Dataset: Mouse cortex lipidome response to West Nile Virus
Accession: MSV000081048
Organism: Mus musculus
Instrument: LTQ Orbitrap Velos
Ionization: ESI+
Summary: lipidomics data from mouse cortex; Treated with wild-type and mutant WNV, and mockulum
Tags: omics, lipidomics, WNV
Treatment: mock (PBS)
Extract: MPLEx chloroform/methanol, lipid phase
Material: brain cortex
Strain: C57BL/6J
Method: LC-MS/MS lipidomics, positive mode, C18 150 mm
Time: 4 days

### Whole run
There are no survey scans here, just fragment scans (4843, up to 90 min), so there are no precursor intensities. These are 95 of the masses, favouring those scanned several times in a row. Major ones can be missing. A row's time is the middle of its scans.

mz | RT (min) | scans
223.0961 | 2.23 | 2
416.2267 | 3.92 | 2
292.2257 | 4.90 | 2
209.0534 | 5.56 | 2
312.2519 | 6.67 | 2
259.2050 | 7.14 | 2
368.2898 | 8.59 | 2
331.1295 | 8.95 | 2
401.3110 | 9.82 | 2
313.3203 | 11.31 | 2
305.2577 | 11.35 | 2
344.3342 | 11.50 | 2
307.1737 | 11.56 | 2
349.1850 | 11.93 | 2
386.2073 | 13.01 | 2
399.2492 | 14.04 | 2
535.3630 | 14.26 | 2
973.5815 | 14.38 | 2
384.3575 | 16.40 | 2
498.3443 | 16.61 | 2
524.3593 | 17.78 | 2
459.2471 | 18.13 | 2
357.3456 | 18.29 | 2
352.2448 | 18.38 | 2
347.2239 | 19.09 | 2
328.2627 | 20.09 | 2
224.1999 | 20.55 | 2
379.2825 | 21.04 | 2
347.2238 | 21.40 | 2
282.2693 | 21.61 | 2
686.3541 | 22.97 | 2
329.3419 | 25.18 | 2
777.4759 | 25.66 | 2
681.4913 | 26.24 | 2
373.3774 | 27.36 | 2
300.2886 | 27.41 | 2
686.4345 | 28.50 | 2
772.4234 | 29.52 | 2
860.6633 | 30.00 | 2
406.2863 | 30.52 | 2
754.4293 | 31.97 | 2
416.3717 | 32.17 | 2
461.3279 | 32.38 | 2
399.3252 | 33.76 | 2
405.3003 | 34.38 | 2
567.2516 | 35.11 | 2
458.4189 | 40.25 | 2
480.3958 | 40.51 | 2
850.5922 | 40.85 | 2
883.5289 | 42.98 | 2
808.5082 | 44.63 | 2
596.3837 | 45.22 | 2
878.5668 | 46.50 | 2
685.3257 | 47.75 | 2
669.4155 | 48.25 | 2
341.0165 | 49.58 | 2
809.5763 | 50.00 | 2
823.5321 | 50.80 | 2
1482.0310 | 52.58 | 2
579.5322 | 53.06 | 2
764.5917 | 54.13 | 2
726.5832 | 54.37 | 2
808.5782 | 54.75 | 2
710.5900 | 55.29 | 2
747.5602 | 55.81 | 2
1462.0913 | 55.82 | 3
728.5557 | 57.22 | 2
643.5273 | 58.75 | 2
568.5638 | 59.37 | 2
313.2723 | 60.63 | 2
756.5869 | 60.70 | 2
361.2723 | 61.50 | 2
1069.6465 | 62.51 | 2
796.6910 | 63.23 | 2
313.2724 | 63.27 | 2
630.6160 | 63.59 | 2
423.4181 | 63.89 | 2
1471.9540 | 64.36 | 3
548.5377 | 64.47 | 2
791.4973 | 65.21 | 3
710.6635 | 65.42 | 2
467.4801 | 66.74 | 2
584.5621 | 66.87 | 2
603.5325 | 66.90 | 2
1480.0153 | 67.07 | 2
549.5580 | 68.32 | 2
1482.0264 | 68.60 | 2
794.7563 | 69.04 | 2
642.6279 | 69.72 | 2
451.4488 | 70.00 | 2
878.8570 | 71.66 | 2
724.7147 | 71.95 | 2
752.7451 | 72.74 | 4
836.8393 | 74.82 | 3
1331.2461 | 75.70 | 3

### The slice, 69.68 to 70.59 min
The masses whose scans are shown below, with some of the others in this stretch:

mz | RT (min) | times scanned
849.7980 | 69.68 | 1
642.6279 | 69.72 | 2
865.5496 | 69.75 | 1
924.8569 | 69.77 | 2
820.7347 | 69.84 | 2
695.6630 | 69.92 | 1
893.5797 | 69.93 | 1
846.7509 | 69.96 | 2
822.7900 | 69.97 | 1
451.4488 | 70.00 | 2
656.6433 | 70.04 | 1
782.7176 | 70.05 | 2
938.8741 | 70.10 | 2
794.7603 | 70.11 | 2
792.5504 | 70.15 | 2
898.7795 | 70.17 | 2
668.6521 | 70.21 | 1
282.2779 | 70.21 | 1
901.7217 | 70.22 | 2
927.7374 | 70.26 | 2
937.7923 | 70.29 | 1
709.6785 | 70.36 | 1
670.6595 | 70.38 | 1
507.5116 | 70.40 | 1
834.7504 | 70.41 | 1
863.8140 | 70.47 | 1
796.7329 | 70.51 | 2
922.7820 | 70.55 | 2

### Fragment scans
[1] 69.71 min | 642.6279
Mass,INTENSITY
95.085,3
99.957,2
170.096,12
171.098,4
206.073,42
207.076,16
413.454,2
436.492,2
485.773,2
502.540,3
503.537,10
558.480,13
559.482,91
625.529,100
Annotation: Tentative composition C40H82NO4+. What was isolated is the M+2 isotope of that ion.

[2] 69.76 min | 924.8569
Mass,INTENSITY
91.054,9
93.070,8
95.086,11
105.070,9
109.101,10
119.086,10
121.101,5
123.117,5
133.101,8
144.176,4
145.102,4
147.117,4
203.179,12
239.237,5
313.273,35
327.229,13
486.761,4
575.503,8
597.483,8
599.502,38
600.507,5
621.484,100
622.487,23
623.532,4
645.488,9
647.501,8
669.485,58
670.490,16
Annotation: Small ions: 119.086 C9H11+, 109.101 C8H13+, 105.070 C8H9+, 95.086 C7H11+, 91.054 C7H7+. No confident formula. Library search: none.

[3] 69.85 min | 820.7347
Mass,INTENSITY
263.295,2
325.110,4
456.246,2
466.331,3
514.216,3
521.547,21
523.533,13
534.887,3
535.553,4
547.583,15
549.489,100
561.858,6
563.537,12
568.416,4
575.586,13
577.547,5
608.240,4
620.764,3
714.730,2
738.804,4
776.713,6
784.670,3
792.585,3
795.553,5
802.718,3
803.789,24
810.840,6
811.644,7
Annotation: Tentative composition C51H98NO6+.

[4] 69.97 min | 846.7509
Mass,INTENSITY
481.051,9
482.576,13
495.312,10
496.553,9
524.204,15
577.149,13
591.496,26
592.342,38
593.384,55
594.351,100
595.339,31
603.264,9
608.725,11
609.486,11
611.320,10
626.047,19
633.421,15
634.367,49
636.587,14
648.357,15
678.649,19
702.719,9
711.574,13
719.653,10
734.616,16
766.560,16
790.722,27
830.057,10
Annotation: Assigned product ions: 719.653 C46H87O5+, 591.496 C37H67O5+. Tentative composition C53H100NO6+.

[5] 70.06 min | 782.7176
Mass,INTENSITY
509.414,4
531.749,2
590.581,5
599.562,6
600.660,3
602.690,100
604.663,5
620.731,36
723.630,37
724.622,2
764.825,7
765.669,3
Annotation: Ion formula C48H96NO6+; adduct and structure open. A better scan would help confirm this.

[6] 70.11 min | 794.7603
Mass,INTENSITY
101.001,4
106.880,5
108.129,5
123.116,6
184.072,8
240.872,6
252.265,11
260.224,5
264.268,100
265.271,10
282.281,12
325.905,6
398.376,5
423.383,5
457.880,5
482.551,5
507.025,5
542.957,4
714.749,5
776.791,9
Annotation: Tentative composition C50H100NO5+. A better scan would help confirm this. (p = 0.73)

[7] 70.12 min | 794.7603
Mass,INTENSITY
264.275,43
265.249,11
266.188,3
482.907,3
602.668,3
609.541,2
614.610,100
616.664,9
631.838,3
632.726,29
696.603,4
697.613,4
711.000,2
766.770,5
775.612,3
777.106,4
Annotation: Tentative composition C50H100NO5+. A better scan would help confirm this. (p = 0.84)

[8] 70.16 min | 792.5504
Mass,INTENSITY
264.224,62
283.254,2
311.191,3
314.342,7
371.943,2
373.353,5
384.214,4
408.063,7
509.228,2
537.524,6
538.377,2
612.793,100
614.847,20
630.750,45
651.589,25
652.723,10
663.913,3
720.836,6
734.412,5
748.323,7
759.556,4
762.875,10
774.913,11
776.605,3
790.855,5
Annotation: Tentative composition C45H79NO8P+. Some main peaks are unassigned, so the spectrum may be mixed.

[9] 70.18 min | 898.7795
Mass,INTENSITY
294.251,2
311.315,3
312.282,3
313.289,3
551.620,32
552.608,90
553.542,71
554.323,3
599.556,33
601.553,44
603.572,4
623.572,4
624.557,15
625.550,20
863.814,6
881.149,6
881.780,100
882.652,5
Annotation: Ion formula C57H104NO6+; adduct and structure open. (p = 0.93) Likely class: Glycerolipids. A better scan would help confirm this.

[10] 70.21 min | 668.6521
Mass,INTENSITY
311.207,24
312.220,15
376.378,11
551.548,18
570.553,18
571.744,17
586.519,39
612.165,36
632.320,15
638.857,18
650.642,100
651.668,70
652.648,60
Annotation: Mass differences fit H2O to 650.642. Likely formula C42H85NO4 ([M+H]+, ion C42H86NO4+).

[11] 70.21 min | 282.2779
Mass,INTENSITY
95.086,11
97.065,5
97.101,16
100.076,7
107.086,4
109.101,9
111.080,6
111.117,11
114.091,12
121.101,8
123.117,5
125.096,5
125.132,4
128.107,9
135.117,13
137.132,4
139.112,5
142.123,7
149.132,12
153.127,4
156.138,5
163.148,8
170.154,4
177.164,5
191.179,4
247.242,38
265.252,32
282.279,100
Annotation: Mass differences fit NH3 to 265.252, H2O + NH3 to 247.242. A weak lead: FA 18:1 amide, C18H35NO, [M+H]+. (p = 0.50)

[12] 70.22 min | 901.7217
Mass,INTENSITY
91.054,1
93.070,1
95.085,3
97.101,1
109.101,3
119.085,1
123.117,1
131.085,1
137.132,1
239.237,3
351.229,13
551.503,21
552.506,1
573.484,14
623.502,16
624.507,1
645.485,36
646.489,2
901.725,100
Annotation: Fragments: 645.485 C41H66NaO4+, 551.503 C35H67O4+, 351.229 C22H32NaO2+, 95.085 C7H11+. Tentative composition C57H98NaO6+.

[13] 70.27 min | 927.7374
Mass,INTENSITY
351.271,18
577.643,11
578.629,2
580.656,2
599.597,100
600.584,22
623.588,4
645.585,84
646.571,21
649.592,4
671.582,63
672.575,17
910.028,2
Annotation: Ion formula C59H100NaO6+; adduct and structure open. A better scan would help confirm this.

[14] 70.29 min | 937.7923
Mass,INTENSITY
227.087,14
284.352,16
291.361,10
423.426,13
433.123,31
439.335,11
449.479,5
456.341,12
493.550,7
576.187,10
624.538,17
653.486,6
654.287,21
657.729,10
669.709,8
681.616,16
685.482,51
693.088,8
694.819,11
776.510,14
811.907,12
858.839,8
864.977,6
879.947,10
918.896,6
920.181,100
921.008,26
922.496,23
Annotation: Tentative composition C59H105N2O6+. Another ion of the same compound would help confirm this.

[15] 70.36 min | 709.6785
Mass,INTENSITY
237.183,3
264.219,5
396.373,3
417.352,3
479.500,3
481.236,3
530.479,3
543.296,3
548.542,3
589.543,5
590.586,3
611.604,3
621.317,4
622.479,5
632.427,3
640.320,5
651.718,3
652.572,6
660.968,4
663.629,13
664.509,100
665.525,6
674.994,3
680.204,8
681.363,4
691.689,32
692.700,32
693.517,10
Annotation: Tentative composition C44H89N2O4+. Another ion of the same compound would help confirm this. Some main peaks are unassigned, so the spectrum may be mixed.

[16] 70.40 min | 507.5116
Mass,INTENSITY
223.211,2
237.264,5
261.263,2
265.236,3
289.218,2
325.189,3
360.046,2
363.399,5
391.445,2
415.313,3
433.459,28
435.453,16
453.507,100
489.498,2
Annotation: Tentative composition C34H67O2+. A better scan would help confirm this.

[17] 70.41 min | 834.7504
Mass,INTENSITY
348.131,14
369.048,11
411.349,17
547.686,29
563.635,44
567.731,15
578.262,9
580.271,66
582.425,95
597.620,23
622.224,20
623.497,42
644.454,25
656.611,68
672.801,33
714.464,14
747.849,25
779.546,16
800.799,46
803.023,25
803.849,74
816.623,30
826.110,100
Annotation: Tentative composition C52H100NO6+.

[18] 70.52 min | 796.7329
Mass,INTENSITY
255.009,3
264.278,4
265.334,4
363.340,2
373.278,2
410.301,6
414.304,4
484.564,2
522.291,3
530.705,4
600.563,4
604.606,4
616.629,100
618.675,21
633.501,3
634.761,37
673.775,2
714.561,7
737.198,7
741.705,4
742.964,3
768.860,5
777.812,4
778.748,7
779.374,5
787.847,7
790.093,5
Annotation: Ion formula C49H98NO6+; adduct and structure open. A better scan would help confirm this.

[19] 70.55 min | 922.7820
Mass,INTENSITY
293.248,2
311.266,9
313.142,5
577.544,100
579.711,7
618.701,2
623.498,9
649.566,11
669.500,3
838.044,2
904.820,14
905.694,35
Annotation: Tentative composition C59H104NO6+. (p = 0.80) Likely class: Glycerolipids.

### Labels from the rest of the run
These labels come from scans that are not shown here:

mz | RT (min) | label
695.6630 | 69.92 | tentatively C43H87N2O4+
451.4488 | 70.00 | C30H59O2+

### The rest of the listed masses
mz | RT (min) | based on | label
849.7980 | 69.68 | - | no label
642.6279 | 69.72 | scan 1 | perhaps an isotope peak of C40H82NO4+
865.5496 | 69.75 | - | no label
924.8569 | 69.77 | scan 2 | no label
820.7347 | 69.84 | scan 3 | tentatively C51H98NO6+
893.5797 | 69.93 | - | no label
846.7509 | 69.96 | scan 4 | tentatively C53H100NO6+
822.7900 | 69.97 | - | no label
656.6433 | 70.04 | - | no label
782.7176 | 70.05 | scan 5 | probably C48H96NO6+
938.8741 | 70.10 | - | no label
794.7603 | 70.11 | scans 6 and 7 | tentatively C50H100NO5+
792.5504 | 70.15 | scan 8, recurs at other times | tentatively C45H79NO8P+ (the spectrum may be mixed) (perhaps background, or a peak's tail)
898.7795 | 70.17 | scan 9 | probably C57H104NO6+
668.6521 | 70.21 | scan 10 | probably C42H85NO4 [M+H]+
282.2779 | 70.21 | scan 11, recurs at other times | tentatively FA 18:1 amide, C18H35NO [M+H]+, usually a lab contaminant (perhaps background, or a peak's tail)
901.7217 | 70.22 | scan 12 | tentatively C57H98NaO6+
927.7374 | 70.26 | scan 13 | probably C59H100NaO6+
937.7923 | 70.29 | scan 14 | tentatively C59H105N2O6+
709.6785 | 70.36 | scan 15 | tentatively C44H89N2O4+ (the spectrum may be mixed)
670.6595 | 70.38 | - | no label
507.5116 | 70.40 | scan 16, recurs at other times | tentatively C34H67O2+ (perhaps background, or a peak's tail)
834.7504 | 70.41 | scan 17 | tentatively C52H100NO6+
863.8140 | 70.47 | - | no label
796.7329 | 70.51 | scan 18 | probably C49H98NO6+
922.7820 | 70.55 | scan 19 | tentatively C59H104NO6+